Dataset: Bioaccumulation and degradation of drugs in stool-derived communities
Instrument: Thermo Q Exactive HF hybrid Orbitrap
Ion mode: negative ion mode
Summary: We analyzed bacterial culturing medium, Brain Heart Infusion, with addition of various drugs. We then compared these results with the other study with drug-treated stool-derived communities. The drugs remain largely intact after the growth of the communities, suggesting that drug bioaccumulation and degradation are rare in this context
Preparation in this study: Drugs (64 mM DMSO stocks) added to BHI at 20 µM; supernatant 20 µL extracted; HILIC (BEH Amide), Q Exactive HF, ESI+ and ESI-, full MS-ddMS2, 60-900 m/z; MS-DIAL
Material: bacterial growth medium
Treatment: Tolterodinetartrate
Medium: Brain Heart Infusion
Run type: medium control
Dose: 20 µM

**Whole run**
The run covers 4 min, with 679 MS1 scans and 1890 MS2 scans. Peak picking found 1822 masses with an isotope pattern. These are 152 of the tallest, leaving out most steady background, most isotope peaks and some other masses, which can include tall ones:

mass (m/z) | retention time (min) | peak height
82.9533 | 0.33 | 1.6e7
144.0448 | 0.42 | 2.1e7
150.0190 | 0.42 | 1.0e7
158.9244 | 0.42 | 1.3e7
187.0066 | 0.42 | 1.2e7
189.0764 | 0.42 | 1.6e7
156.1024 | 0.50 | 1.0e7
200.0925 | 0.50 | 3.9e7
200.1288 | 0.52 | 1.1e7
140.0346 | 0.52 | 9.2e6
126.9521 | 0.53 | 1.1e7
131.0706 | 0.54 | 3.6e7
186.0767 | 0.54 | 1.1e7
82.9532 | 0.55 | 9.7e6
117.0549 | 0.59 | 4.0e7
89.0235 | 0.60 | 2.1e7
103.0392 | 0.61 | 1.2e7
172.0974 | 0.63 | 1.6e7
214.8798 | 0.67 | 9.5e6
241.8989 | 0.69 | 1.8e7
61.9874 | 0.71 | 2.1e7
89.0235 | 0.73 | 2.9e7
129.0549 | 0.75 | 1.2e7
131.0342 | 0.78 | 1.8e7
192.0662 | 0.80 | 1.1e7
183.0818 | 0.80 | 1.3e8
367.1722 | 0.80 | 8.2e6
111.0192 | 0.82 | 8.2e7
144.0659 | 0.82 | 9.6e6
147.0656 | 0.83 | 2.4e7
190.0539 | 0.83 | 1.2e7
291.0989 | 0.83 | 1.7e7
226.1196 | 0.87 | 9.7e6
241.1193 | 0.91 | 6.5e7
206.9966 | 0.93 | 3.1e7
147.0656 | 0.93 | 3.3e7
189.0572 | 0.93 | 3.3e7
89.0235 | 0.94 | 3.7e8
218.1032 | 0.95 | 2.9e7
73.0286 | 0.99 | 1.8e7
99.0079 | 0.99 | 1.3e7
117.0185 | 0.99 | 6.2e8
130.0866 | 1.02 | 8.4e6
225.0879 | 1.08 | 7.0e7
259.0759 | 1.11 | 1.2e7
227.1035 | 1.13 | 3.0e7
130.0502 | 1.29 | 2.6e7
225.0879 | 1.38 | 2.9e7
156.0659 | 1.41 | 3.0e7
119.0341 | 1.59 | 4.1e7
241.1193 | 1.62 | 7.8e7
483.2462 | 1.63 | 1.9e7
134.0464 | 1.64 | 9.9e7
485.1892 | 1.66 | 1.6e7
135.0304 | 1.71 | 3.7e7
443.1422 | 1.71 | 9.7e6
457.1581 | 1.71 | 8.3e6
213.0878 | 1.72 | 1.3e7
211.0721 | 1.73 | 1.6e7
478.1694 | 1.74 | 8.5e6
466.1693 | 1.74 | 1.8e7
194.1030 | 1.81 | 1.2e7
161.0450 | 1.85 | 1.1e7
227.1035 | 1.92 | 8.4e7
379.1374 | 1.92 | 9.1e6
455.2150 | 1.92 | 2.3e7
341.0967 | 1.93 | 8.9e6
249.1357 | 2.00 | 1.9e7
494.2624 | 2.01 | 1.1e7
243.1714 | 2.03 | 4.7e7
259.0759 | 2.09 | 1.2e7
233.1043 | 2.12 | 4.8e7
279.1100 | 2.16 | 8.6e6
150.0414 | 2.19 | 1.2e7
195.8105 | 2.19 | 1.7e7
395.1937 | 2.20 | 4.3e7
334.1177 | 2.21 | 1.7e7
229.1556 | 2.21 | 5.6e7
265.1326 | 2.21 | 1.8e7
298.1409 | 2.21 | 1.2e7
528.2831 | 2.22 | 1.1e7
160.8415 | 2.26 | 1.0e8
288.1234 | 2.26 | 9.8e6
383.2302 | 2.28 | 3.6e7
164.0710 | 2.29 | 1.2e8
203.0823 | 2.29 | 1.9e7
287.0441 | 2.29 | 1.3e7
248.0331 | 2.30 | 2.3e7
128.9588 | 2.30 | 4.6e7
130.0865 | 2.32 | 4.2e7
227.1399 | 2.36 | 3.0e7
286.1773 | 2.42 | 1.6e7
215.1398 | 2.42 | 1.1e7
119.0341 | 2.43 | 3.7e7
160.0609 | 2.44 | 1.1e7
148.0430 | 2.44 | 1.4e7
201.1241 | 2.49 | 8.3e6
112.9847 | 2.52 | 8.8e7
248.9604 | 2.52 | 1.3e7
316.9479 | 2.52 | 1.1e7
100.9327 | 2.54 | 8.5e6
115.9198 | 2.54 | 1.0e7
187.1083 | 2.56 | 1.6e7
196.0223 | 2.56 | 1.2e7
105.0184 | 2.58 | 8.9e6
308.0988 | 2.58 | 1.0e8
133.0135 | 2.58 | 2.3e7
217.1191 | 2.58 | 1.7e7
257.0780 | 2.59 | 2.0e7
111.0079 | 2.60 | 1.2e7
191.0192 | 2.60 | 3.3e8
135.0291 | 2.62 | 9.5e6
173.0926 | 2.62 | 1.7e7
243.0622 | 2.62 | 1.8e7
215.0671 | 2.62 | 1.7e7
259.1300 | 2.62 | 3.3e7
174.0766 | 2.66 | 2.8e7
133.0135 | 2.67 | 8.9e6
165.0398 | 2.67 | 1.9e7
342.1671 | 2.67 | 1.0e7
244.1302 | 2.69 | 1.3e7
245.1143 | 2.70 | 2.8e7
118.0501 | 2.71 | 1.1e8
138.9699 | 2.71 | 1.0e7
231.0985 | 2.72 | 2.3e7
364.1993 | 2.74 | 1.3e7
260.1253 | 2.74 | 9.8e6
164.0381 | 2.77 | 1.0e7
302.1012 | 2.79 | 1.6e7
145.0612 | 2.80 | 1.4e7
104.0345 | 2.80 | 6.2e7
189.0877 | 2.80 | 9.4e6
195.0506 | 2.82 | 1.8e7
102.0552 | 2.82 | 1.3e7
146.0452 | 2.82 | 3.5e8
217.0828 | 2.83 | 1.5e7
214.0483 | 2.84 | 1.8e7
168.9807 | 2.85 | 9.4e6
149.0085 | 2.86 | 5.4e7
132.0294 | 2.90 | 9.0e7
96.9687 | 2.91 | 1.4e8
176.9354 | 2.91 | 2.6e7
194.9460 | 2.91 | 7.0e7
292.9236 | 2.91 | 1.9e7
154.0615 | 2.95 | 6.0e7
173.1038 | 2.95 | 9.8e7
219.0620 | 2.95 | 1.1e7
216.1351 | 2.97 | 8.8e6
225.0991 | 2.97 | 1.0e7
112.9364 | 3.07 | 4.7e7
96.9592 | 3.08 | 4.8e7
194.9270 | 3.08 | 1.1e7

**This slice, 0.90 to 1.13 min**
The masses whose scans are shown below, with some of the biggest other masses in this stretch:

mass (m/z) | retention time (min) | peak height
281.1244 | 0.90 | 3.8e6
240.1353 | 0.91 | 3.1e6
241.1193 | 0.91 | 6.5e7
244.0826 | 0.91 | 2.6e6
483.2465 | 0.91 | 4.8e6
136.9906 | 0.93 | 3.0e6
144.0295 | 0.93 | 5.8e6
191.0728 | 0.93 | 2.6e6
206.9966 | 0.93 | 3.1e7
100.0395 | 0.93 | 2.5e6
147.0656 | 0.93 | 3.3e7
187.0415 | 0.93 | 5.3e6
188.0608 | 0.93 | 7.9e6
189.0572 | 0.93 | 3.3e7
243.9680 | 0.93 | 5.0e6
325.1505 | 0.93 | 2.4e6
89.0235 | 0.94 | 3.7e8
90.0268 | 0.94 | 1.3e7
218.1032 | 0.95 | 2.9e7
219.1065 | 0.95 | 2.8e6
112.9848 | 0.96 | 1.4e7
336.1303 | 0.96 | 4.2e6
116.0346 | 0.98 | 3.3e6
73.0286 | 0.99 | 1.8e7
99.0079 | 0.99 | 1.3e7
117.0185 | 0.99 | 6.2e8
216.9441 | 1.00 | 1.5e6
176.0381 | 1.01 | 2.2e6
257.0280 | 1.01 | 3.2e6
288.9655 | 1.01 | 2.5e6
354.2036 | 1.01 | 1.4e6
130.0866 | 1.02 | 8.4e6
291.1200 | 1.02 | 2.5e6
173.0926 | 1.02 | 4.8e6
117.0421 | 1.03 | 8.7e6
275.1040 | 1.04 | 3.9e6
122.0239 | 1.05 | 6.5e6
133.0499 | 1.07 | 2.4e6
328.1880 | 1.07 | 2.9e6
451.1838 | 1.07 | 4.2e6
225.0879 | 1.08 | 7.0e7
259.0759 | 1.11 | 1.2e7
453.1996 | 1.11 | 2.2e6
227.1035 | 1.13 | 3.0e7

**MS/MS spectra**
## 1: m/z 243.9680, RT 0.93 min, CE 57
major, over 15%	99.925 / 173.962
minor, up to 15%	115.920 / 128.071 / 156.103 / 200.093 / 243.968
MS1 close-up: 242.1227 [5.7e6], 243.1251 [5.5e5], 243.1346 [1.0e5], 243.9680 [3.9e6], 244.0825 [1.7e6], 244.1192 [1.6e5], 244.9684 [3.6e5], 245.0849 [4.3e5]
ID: Reads as inorganic or metal-containing ion.

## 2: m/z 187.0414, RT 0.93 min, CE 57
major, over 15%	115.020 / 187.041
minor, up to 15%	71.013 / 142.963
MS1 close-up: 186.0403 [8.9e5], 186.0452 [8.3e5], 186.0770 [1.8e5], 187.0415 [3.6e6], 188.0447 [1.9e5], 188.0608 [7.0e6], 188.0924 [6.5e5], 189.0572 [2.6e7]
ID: Candidate ion formulas, none certain: C8H11O3S-, score 0.57. The first would be C8H12O3S as [M-H]-. Under C8H11O3S-: fragment formulas: 115.020 C5H7OS-, 71.013 C3H3O2-. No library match.

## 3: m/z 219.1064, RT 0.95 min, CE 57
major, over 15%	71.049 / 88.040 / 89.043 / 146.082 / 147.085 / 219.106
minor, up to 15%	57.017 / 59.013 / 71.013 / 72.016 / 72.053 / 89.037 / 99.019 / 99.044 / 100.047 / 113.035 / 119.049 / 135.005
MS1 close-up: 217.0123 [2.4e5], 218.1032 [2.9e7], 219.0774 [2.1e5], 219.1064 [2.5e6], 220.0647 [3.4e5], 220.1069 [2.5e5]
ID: [M-H]- of C9H17NO5, probably pantothenic acid, CC(C)(CO)C(O)C(=O)NCCC(=O)O. Class: Organooxygen compounds. What was isolated is the M+1 isotope of that ion.

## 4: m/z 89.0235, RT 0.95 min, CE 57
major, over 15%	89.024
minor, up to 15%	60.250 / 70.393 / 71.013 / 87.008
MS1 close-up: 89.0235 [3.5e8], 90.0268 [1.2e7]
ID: Ion formula C3H5O3-; adduct and structure open. A better scan would help confirm this.

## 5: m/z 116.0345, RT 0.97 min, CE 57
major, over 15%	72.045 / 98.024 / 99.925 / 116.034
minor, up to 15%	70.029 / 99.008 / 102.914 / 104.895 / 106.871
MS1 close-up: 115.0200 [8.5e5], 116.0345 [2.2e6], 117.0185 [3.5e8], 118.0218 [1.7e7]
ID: Ion formula C4H6NO3-; adduct and structure open. A better scan would help confirm this.
Annotated peaks:
70.029 = C3H4NO- (loss of CH2O2)
72.045 = C3H6NO- (loss of CO2)
98.024 = C4H4NO2- (loss of H2O)
99.008 = C4H3O3- (loss of NH3)
116.034 = precursor

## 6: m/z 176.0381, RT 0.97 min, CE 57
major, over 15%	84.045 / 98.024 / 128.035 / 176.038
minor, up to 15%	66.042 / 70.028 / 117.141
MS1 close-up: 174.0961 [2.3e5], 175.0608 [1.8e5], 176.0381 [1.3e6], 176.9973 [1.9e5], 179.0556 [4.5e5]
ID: [M-H]- of C6H11NO3S, probably N-formyl-l-methionine, CSCCC(NC=O)C(=O)O.
Ranked candidates for C6H11NO3S [M-H]-:
N-formyl-l-methionine, CSCCC(NC=O)C(=O)O 0.74
other 0.26
Annotated peaks:
70.028 = C3H4NO- (loss of C3H6O2S)
84.045 = C4H6NO- (loss of C2H4O2S)
98.024 = C4H4NO2- (loss of C2H6OS)
128.035 = C5H6NO3- (loss of CH4S)
176.038 = precursor

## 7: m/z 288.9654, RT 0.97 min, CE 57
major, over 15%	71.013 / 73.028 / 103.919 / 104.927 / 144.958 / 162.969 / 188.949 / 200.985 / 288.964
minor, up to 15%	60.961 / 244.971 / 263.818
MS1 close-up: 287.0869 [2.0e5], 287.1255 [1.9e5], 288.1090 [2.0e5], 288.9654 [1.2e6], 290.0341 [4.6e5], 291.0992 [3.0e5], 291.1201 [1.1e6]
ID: Reads as inorganic or metal-containing ion.

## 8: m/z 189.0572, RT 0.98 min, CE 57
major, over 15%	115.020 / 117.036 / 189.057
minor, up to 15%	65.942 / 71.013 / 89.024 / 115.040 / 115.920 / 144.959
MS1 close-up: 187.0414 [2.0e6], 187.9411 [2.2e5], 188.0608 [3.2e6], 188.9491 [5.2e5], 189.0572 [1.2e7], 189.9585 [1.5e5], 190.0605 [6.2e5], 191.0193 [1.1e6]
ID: Candidate ion formulas, none certain: C8H13O3S-, score 0.59. The first would be C8H14O3S as [M-H]-. Under C8H13O3S-: fragments: 117.036 C5H9OS-, 115.020 C5H7OS-, 89.024 C3H5O3-, 71.013 C3H3O2-. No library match.

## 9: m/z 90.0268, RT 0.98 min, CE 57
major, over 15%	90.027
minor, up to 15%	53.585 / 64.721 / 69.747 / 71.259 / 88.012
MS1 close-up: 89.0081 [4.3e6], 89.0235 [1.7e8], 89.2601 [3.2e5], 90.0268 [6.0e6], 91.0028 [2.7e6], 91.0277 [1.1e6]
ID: Tentative composition C3H5O3-. What was isolated is the M+1 isotope of that ion.

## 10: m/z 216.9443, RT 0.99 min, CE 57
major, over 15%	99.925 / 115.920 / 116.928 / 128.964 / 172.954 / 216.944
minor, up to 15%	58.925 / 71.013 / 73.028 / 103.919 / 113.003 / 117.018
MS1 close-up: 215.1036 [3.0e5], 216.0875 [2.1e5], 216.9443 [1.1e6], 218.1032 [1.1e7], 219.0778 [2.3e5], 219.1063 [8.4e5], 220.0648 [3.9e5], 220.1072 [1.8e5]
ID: Reads as inorganic or metal-containing ion.

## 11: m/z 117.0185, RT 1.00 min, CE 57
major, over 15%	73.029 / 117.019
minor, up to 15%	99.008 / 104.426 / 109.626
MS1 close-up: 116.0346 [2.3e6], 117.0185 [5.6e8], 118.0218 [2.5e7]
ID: [M-H]- of C4H6O4, probably Succinic acid, O=C(O)CCC(=O)O.
Ranked candidates for C4H6O4 [M-H]-:
Succinic acid, O=C(O)CCC(=O)O 0.72
other 0.28
Annotated peaks:
73.029 = C3H5O2- (loss of CO2)
99.008 = C4H3O3- (loss of H2O)
117.019 = precursor

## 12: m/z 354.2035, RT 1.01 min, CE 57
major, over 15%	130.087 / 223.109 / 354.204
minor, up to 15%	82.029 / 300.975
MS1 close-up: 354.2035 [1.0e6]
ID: Tentative composition C17H28N3O5-. A better scan would help confirm this.
Annotated peaks:
82.029 = C4H4NO-
130.087 = C6H12NO2-
354.204 = precursor

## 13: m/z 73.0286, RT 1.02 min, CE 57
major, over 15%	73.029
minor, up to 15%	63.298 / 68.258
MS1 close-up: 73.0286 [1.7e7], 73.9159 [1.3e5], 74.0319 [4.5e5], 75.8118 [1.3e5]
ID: Comes out with scan 11, whose fragments include this mass, so it may be a piece formed before the scan. From this scan alone: Ion formula C3H5O2-; adduct and structure open. May be an in-source fragment.

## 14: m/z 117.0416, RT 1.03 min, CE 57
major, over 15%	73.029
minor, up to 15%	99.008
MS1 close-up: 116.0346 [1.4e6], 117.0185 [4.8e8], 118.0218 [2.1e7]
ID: Reads as multiply charged ion. This ion alone may not settle the call. The spectrum may be mixed.

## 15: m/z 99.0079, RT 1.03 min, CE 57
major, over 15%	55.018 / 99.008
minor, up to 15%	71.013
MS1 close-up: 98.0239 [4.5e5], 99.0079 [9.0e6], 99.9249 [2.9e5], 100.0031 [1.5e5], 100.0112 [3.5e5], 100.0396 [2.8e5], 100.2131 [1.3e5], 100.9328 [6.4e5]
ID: Elutes with scan 11, whose fragments include this mass, so it may be a piece formed before the scan. Going by this scan only: Ion C4H3O3-, likely [M-H]- of C4H4O3; structure open. A better scan would help confirm this.
Ranked candidates for C4H4O3 [M-H]-:
Succinic anhydride, O=C1CCC(=O)O1 0.34
2-hydroxybuta-2,3-dienoic acid, C=C=C(O)C(=O)O 0.12
4-oxobut-3-enoic acid, O=C=CCC(=O)O 0.05
other 0.49
Annotated peaks:
55.018 = C3H3O- (loss of CO2)
71.013 = C3H3O2- (loss of CO)
99.008 = precursor

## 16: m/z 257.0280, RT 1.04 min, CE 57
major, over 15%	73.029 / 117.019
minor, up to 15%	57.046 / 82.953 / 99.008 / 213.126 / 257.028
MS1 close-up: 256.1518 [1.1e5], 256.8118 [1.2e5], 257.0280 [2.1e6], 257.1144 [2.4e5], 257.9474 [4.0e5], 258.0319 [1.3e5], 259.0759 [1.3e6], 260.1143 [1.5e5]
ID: Tentative composition C10H9O8-. A better scan would help confirm this.
Annotated peaks:
73.029 = C3H5O2- (loss of C7H4O6)
117.019 = C4H5O4- (loss of C6H4O4)
257.028 = precursor

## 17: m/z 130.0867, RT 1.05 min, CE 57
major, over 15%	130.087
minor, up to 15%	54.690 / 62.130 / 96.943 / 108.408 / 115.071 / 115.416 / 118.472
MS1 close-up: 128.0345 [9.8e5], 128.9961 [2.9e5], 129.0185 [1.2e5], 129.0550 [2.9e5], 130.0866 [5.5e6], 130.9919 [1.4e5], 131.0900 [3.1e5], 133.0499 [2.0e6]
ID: Tentative composition C6H12NO2-. A better scan would help confirm this.

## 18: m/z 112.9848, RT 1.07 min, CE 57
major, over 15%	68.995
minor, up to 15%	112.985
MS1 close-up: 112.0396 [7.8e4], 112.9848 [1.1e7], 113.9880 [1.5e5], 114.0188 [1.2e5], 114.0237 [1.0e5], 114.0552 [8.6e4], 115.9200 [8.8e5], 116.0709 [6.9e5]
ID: [M-H]- of C2HF3O2, probably Trifluoroacetic acid, O=C(O)C(F)(F)F. Class: Carboxylic acids and derivatives. A better scan would help confirm this.
Ranked candidates for C2HF3O2 [M-H]-:
Trifluoroacetic acid, O=C(O)C(F)(F)F 0.76
other 0.24
Annotated peaks:
68.995 = CF3- (loss of CO2)
112.985 = precursor

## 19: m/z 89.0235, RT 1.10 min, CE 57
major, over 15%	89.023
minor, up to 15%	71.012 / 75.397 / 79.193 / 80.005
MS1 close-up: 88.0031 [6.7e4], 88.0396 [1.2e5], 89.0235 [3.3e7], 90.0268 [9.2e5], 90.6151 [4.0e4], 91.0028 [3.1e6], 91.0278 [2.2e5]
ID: Ion C3H5O3-, likely [M-H]- of C3H6O3; structure open.

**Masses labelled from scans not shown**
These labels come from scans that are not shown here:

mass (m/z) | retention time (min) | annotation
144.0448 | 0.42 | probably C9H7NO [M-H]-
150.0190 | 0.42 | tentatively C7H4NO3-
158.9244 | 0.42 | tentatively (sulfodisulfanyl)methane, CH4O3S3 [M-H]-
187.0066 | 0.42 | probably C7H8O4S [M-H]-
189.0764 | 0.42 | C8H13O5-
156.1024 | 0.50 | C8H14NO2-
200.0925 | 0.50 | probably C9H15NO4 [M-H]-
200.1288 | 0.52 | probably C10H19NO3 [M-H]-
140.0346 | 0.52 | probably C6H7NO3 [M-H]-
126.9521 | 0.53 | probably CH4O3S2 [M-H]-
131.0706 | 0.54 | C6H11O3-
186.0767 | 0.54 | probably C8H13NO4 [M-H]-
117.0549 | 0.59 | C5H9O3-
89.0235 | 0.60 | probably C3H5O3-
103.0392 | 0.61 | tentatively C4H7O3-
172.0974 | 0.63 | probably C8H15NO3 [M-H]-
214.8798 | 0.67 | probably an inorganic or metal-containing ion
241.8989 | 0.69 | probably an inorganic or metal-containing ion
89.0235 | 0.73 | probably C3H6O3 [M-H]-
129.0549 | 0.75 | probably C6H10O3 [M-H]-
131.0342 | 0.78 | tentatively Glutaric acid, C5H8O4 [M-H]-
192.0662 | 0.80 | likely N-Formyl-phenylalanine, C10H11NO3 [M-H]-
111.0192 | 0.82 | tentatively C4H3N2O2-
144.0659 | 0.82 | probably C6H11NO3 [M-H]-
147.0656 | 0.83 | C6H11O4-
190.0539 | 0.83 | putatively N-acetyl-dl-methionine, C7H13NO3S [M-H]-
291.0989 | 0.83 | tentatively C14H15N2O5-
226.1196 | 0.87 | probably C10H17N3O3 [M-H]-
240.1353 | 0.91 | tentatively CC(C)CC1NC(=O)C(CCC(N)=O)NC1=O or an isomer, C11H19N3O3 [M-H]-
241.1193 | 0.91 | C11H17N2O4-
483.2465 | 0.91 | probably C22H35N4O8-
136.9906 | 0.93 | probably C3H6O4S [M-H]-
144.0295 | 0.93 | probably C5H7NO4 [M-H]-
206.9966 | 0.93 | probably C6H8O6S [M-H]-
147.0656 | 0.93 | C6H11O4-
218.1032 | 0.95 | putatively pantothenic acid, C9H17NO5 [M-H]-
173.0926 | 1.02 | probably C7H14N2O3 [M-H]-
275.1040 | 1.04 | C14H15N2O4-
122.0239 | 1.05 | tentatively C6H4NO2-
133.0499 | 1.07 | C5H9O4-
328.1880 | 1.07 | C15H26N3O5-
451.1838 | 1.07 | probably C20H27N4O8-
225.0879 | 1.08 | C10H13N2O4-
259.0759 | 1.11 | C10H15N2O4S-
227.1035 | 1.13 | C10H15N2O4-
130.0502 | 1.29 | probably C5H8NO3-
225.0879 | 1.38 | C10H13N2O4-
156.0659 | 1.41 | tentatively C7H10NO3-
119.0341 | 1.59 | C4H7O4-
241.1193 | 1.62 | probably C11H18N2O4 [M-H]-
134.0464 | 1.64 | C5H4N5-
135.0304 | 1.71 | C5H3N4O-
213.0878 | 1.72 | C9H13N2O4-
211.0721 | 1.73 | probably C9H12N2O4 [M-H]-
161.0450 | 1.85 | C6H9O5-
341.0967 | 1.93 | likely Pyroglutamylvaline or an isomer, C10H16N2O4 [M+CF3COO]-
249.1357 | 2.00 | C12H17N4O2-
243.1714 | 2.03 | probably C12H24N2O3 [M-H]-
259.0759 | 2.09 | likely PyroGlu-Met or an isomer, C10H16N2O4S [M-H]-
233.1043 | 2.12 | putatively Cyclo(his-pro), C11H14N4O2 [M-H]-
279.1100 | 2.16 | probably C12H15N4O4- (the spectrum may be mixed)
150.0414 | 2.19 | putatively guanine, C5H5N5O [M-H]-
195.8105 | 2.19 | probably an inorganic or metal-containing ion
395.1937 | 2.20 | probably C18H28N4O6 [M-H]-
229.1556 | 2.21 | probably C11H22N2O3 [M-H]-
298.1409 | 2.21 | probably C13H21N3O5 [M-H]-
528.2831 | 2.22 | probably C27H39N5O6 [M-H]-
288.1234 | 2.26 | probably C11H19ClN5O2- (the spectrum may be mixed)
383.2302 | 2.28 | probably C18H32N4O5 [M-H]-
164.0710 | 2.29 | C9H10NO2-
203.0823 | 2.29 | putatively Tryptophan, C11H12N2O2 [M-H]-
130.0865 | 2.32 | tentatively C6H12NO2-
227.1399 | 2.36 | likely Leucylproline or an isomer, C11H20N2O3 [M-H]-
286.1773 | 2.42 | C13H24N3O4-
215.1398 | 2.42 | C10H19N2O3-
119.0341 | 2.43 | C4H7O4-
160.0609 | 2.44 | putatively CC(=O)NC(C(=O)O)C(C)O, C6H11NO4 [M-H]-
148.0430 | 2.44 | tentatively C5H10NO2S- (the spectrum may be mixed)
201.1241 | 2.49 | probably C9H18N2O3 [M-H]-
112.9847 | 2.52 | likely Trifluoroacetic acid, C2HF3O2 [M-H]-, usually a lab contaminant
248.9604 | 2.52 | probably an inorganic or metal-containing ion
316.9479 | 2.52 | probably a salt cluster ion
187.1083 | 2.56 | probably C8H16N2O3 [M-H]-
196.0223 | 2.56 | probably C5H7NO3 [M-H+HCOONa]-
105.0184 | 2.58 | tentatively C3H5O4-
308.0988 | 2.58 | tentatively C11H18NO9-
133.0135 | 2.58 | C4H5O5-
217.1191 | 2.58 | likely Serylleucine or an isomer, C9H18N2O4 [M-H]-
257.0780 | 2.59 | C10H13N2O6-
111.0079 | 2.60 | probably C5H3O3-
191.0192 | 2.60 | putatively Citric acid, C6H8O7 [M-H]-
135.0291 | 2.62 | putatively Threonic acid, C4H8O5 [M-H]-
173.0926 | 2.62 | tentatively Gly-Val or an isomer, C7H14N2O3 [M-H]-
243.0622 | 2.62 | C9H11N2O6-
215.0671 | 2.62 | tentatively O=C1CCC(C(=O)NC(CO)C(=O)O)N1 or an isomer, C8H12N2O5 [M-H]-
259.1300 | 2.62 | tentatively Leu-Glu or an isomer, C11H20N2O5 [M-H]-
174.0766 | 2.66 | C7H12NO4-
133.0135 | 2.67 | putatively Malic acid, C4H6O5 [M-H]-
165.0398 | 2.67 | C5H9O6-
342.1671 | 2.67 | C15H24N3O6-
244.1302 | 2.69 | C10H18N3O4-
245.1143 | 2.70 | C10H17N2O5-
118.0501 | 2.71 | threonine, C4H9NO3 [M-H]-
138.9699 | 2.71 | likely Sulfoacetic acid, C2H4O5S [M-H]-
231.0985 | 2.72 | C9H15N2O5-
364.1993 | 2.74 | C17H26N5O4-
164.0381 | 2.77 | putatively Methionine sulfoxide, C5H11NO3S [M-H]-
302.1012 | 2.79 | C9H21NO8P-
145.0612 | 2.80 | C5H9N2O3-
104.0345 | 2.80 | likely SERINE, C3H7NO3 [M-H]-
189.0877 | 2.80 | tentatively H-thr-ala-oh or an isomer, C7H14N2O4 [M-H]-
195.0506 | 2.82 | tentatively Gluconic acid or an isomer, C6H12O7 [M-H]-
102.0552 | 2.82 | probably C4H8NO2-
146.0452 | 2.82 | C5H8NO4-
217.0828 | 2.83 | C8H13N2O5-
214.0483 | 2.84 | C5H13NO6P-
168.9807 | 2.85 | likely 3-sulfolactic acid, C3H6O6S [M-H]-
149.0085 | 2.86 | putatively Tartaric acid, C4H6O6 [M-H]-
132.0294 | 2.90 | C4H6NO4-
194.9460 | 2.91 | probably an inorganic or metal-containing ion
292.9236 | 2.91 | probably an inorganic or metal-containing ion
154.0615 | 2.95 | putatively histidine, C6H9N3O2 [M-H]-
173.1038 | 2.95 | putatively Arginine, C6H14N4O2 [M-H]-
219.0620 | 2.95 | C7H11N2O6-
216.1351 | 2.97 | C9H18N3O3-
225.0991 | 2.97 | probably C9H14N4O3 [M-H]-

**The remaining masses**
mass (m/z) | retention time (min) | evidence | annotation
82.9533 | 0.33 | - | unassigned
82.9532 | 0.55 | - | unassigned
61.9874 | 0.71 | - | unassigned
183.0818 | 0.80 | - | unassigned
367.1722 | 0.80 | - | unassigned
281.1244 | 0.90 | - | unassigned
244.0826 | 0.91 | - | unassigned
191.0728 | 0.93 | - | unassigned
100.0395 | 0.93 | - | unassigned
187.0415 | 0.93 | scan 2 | unassigned
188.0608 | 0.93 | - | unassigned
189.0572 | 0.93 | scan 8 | unassigned
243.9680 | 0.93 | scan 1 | probably an inorganic or metal-containing ion
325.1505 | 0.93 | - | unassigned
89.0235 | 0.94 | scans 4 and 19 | probably C3H6O3 [M-H]-
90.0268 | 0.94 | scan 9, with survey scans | probably an isotope peak of 89.0235
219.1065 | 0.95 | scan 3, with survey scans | probably an isotope peak of 218.1032
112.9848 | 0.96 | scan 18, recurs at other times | likely Trifluoroacetic acid, C2HF3O2 [M-H]-, usually a lab contaminant (perhaps background, or a peak's tail)
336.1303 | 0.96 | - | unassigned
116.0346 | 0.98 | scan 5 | probably C4H6NO3-
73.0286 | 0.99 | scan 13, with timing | C3H5O2-, probably an in-source fragment of the molecule that gives 117.0185 (likely Succinic acid)
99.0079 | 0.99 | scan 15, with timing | C4H3O3-, probably an in-source fragment of the molecule that gives 117.0185 (likely Succinic acid)
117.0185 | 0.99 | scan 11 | likely Succinic acid, C4H6O4 [M-H]-
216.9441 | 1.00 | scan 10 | probably an inorganic or metal-containing ion
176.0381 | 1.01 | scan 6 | likely N-formyl-l-methionine, C6H11NO3S [M-H]-
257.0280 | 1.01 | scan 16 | tentatively C10H9O8-
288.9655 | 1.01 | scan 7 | probably an inorganic or metal-containing ion
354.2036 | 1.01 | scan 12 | tentatively C17H28N3O5-
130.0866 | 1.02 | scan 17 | tentatively C6H12NO2-
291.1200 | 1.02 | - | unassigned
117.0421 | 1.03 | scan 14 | probably a multiply charged ion
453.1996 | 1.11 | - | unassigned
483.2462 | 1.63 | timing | probably [2M-H]- of the molecule that gives 241.1193 (C11H18N2O4)
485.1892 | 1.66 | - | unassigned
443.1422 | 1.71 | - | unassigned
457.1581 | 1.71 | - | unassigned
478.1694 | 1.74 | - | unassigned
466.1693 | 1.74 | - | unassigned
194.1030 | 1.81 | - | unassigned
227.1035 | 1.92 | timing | probably [M-H]- of the molecule that gives 341.0967 (likely Pyroglutamylvaline or an isomer)
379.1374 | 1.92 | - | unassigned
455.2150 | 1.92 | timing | probably [2M-H]- of the molecule that gives 341.0967 (likely Pyroglutamylvaline or an isomer)
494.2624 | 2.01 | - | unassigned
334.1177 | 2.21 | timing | probably [M+Cl]- of the molecule that gives 298.1409 (C13H21N3O5)
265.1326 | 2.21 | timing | probably [M+Cl]- of the molecule that gives 229.1556 (C11H22N2O3)
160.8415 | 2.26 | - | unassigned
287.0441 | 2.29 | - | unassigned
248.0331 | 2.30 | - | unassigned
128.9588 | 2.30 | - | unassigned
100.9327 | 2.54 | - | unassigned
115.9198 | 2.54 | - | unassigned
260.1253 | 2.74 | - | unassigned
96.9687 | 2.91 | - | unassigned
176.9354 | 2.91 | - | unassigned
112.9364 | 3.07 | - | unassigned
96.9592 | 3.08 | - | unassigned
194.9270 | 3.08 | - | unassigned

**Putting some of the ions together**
- At 0.99 min, 3 masses probably come from one molecule, likely Succinic acid (C4H6O4): 117.0185 [M-H]-, 73.0286 fragment and 99.0079 fragment.
- At 1.62 min, 2 masses probably come from one molecule, C11H18N2O4: 241.1193 [M-H]- and 483.2462 [2M-H]-.
- At 1.93 min, 3 masses probably come from one molecule, likely Pyroglutamylvaline or an isomer (C10H16N2O4): 341.0967 [M+CF3COO]-, 227.1035 [M-H]- and 455.2150 [2M-H]-.
- At 2.21 min, 2 masses probably come from one molecule, C11H22N2O3: 229.1556 [M-H]- and 265.1326 [M+Cl]-.
- At 2.21 min, 2 masses probably come from one molecule, C13H21N3O5: 298.1409 [M-H]- and 334.1177 [M+Cl]-.